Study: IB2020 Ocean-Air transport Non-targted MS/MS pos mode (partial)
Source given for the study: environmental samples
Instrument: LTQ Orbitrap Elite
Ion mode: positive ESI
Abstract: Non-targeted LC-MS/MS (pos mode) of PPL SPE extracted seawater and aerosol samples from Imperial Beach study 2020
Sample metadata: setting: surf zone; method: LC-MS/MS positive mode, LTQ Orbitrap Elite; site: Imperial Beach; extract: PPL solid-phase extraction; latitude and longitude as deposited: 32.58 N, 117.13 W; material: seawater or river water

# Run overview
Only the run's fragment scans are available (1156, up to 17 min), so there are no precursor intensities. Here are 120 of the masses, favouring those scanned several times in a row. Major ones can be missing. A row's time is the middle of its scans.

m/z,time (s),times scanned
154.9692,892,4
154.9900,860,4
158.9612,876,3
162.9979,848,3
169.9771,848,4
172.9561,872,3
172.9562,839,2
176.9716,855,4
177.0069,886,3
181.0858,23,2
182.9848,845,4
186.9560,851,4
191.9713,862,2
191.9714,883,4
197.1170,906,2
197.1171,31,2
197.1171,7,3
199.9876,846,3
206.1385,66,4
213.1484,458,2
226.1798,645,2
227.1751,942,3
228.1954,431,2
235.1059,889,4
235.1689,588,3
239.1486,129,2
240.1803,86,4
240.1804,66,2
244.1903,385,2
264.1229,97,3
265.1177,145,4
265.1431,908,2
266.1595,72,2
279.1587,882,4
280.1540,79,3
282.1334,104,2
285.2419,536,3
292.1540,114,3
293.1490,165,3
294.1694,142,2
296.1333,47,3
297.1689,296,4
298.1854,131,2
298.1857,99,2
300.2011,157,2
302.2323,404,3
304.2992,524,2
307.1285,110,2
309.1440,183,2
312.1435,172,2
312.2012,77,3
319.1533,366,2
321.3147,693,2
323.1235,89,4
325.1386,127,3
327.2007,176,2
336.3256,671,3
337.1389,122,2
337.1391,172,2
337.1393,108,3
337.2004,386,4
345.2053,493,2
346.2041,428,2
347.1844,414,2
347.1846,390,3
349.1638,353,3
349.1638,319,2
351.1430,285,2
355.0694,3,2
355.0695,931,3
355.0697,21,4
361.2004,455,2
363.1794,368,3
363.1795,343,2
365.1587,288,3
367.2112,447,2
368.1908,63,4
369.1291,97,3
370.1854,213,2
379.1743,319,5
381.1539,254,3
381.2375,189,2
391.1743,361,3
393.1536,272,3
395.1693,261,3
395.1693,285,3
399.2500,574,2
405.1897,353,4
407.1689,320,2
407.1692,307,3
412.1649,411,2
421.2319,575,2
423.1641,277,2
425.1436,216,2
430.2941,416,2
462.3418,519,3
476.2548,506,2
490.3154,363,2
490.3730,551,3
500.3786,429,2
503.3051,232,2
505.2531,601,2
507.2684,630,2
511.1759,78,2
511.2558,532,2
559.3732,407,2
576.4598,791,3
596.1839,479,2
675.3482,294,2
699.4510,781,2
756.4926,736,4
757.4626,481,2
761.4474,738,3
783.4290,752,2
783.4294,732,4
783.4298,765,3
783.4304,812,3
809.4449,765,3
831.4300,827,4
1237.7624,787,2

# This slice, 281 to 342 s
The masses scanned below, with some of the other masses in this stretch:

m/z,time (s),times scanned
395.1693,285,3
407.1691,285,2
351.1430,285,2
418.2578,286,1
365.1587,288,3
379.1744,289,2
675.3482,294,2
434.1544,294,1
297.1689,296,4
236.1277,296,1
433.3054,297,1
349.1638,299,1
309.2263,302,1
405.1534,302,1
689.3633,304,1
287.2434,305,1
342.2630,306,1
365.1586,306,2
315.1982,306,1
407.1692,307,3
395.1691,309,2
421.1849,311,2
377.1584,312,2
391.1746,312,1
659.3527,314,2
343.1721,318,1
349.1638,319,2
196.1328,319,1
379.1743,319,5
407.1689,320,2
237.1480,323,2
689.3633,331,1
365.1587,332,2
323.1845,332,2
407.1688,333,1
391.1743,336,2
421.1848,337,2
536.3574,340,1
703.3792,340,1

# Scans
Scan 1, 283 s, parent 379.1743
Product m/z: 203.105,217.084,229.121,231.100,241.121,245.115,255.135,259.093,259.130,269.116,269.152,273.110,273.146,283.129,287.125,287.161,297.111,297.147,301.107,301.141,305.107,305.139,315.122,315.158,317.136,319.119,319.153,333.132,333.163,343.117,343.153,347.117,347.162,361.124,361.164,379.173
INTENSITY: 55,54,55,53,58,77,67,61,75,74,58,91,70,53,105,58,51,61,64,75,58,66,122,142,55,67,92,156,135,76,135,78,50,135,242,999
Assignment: Likely formula C20H26O7 ([M+H]+, ion C20H27O7+).

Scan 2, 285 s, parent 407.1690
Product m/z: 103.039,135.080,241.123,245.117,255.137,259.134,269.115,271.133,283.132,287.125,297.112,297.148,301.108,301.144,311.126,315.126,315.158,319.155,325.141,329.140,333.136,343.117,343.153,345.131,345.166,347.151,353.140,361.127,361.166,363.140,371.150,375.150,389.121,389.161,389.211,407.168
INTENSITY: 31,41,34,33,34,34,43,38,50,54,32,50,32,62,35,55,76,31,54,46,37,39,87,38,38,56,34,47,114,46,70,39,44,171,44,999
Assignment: Likely formula C21H26O8 ([M+H]+, ion C21H27O8+).

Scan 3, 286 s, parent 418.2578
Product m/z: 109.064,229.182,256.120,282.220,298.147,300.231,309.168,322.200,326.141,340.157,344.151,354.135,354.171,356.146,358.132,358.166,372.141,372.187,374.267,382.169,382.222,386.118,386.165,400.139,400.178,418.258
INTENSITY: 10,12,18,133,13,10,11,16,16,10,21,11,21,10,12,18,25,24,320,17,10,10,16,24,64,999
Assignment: Likely formula C24H35NO5 ([M+H]+, ion C24H36NO5+).
Annotated peaks: 282.220 C20H28N+ (loss of C4H8O5) | 322.200 C18H28NO4+ (loss of C6H8O) | 374.267 C23H36NO3+ (loss of CO2) | 418.258 C24H36NO5+ (precursor)

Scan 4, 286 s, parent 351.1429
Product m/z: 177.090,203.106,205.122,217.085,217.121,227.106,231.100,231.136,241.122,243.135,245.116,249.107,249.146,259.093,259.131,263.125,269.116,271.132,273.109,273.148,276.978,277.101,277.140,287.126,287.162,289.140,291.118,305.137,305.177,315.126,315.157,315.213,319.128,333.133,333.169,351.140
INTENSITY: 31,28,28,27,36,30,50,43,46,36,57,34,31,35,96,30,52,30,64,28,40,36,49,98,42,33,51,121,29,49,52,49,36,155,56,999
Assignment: Likely formula C18H22O7 ([M+H]+, ion C18H23O7+).
Annotated peaks: 177.090 C11H13O2+ (loss of C7H10O5) | 203.106 C13H15O2+ (loss of C5H8O5) | 205.122 C13H17O2+ (loss of C5H6O5) | 217.085 C13H13O3+ (loss of C5H10O4) | 217.121 C14H17O2+ (loss of C4H6O5) | 227.106 C15H15O2+ (loss of C3H8O5) | 231.100 C14H15O3+ (loss of C4H8O4) | 231.136 C15H19O2+ (loss of C3H4O5) | 245.116 C15H17O3+ (loss of C3H6O4) | 249.146 C15H21O3+ (loss of C3H2O4) | 259.131 C16H19O3+ (loss of C2H4O4) | 263.125 C15H19O4+ (loss of C3H4O3) | 269.116 C17H17O3+ | 271.132 C17H19O3+ (loss of CH4O4) | 273.148 C17H21O3+ (loss of CH2O4) | 287.126 C17H19O4+ (loss of CH2O2 + H2O) | 305.137 C17H21O5+ (loss of CH2O2) | 351.140 C18H23O7+ (precursor)

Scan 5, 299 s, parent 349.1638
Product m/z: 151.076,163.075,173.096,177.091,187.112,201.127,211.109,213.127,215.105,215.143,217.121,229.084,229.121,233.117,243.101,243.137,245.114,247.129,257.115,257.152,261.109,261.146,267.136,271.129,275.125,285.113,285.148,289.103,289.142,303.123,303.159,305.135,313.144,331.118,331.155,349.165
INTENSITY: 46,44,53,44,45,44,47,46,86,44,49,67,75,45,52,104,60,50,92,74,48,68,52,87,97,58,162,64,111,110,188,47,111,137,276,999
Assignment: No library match. Formula: undetermined. Losses from the precursor: C2H4O2 to 289.142, C5H8O4 to 217.121, C6H10O5 to 187.112.

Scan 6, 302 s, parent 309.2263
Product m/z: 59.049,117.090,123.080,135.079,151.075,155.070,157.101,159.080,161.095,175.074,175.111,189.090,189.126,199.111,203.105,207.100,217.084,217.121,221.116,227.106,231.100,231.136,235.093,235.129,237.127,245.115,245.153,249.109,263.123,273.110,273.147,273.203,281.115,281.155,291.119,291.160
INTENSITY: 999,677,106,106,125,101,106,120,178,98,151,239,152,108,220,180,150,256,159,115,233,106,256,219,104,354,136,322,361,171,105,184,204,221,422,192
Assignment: Likely formula C15H32O6 ([M+H]+, ion C15H33O6+).

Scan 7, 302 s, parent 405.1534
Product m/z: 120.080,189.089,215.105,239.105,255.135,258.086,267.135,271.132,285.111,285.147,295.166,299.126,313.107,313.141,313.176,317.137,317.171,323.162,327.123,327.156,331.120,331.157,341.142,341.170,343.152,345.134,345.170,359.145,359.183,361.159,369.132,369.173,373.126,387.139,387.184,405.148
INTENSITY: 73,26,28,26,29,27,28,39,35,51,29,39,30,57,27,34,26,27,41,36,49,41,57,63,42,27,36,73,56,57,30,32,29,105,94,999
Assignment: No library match. Formula: undetermined. Losses from the precursor: CH4O to 373.126, 2 H2O to 369.132. Fragments with one fitting formula: 120.080 C8H10N+.

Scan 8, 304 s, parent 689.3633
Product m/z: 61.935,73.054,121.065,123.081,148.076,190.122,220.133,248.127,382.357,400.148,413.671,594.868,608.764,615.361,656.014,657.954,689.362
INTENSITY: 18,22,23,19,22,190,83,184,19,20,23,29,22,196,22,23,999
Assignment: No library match. Formula: undetermined. Losses from the precursor: C2H2O3 to 615.361. Fragments with one fitting formula: 121.065 C8H9O+.

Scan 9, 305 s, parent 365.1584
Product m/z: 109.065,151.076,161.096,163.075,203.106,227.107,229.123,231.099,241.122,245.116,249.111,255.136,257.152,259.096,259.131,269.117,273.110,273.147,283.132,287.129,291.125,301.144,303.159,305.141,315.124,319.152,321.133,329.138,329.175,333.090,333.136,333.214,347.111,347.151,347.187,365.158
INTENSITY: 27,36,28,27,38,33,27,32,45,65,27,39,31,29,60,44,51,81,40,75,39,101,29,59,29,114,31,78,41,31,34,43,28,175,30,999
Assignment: Ion formula C19H25O7+; adduct and structure open. This scan alone may not settle the call.

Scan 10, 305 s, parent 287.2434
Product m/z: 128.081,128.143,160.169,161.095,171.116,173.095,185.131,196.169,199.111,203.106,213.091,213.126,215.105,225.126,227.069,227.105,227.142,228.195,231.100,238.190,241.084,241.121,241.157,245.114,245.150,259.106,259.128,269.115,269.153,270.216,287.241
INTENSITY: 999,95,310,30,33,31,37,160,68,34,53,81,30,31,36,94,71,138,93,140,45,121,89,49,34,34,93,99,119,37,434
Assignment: Likely formula C14H30N4O2 ([M+H]+, ion C14H31N4O2+).
Annotated peaks: 128.081 C5H10N3O+ (loss of C9H21NO) | 128.143 C8H18N+ (loss of C6H13N3O2) | 160.169 C9H22NO+ (loss of C5H9N3O) | 196.169 C12H22NO+ (loss of C2H9N3O) | 228.195 C13H26NO2+ (loss of CH5N3) | 238.190 C13H24N3O+ | 287.241 C14H31N4O2+ (precursor)

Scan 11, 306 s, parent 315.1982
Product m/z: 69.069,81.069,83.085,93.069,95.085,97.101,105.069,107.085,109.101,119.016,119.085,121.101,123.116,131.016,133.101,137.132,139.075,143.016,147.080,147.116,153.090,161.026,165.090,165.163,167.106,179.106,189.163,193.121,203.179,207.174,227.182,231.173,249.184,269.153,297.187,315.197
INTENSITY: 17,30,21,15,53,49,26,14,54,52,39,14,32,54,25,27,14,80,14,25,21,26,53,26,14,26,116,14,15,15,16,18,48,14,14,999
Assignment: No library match. Candidate ion formulas, none certain: C17H31O3S+, score 0.64. Under C17H31O3S+: peaks explained: 297.187 C17H29O2S+, 249.184 C16H25O2+, 231.173 C16H23O+, 227.182 C14H27S+, 207.174 C14H23O+, 203.179 C15H23+, 193.121 C12H17O2+, 189.163 C14H21+, 179.106 C11H15O2+, 167.106 C10H15O2+, 165.163 C12H21+, 165.090 C10H13O2+, 161.026 C6H9O3S+, 153.090 C9H13O2+, 147.116 C11H15+, 147.080 C10H11O+, 143.016 C6H7O2S+, 139.075 C8H11O2+, 137.132 C10H17+, 133.101 C10H13+, 131.016 C5H7O2S+, 123.116 C9H15+, 121.101 C9H13+, 119.085 C9H11+, 119.016 C4H7O2S+, 109.101 C8H13+, 107.085 C8H11+, 105.069 C8H9+, 97.101 C7H13+, 95.085 C7H11+, 93.069 C7H9+, 83.085 C6H11+, 81.069 C6H9+, 69.069 C5H9+. Losses from the precursor: H2O to 297.187.

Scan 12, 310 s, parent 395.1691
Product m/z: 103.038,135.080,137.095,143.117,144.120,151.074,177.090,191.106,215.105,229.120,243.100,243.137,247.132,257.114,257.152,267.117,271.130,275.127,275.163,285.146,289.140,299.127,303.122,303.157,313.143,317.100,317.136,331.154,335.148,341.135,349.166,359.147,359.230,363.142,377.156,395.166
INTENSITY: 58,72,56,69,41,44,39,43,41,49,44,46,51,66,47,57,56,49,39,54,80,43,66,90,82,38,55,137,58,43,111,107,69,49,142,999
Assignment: Likely formula C20H26O8 ([M+H]+, ion C20H27O8+).
Annotated peaks: 103.038 C4H7O3+ | 135.080 C9H11O+ | 137.095 C9H13O+ | 151.074 C9H11O2+ | 177.090 C11H13O2+ | 191.106 C12H15O2+ | 215.105 C14H15O2+ (loss of C6H12O6) | 229.120 C15H17O2+ (loss of C5H10O6) | 243.100 C15H15O3+ (loss of C5H12O5) | 243.137 C16H19O2+ (loss of C4H8O6) | 247.132 C15H19O3+ (loss of C5H8O5) | 257.152 C17H21O2+ (loss of C3H6O6) | 275.127 C16H19O4+ (loss of C4H8O4) | 275.163 C17H23O3+ (loss of C3H4O5) | 299.127 C18H19O4+ | 303.122 C17H19O5+ (loss of C3H8O3) | 303.157 C18H23O4+ (loss of C2H4O4) | 317.100 C17H17O6+ | 317.136 C18H21O5+ (loss of C2H6O3) | 335.148 C18H23O6+ (loss of C2H4O2) | 359.147 C20H23O6+ (loss of 2 H2O) | 363.142 C19H23O7+ (loss of CH4O) | 377.156 C20H25O7+ (loss of H2O) | 395.166 C20H27O8+ (precursor)

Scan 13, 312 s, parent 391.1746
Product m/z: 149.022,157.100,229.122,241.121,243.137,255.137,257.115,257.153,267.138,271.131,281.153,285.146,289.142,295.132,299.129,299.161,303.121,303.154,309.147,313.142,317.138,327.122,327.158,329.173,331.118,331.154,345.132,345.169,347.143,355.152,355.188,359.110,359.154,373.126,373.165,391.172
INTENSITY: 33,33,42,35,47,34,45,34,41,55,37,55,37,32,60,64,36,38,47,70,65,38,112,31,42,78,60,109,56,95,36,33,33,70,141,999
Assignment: Likely formula C21H26O7 ([M+H]+, ion C21H27O7+).
Annotated peaks: 149.022 C8H5O3+ | 157.100 C12H13+ | 229.122 C15H17O2+ (loss of C6H10O5) | 241.121 C16H17O2+ (loss of C5H10O5) | 243.137 C16H19O2+ (loss of C5H8O5) | 255.137 C17H19O2+ (loss of C4H8O5) | 257.115 C16H17O3+ (loss of C5H10O4) | 257.153 C17H21O2+ (loss of C4H6O5) | 271.131 C17H19O3+ (loss of C4H8O4) | 289.142 C17H21O4+ (loss of C4H6O3) | 295.132 C19H19O3+ | 303.121 C17H19O5+ (loss of C4H8O2) | 309.147 C20H21O3+ | 313.142 C19H21O4+ (loss of C2H6O3) | 327.158 C20H23O4+ (loss of CH2O2 + H2O) | 329.173 C20H25O4+ (loss of CH2O3) | 345.132 C19H21O6+ (loss of C2H6O) | 345.169 C20H25O5+ (loss of CH2O2) | 355.152 C21H23O5+ (loss of 2 H2O) | 391.172 C21H27O7+ (precursor)

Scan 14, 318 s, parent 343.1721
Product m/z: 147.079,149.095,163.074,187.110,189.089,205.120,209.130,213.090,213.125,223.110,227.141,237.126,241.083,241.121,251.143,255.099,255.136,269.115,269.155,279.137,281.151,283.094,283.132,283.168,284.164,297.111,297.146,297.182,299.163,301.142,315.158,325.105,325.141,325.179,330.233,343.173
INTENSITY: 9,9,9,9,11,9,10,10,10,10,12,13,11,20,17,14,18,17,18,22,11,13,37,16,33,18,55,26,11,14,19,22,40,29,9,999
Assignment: Likely calcium adduct ion: CaC15H31N2O2S+.

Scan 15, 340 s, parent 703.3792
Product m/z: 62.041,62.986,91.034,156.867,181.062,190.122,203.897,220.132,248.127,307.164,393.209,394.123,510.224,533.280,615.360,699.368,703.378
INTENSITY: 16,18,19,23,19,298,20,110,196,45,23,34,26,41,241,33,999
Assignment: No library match. Candidate ion formulas, none certain: C37H55N2O11+, score 0.23.

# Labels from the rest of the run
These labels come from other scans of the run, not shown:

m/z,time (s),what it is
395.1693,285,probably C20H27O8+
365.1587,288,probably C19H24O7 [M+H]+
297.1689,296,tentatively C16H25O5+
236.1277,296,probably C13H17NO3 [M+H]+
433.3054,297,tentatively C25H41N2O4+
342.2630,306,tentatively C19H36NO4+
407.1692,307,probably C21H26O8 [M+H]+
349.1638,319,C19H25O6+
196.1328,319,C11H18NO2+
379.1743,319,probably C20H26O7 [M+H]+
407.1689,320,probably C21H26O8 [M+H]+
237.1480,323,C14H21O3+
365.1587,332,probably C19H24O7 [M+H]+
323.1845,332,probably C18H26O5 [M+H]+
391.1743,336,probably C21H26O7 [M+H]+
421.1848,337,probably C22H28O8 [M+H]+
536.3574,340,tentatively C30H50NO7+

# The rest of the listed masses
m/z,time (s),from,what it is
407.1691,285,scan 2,probably C21H26O8 [M+H]+
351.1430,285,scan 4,probably C18H22O7 [M+H]+
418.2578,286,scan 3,probably C24H35NO5 [M+H]+
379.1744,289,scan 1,probably C20H26O7 [M+H]+
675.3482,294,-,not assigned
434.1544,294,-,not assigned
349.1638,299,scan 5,not assigned
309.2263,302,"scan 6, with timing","probably C15H32O6 [M+H]+, though it may just be [M+Na]+ of the molecule that gives 287.2434 (C14H30N4O2)"
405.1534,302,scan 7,not assigned
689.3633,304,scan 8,not assigned
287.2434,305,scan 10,probably C14H30N4O2 [M+H]+
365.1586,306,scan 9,probably C19H25O7+
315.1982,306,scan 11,not assigned
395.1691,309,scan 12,probably C20H26O8 [M+H]+
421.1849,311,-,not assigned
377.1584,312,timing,probably [M+H-H2O]+ of the molecule that gives 395.1691 (C20H26O8)
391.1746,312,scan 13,probably C21H26O7 [M+H]+
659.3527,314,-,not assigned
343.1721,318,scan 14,probably a calcium adduct ion
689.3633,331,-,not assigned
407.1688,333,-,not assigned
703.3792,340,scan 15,not assigned

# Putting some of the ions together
- At 309 s, 2 masses probably come from one molecule, C20H26O8: 395.1691 [M+H]+ and 377.1584 [M+H-H2O]+.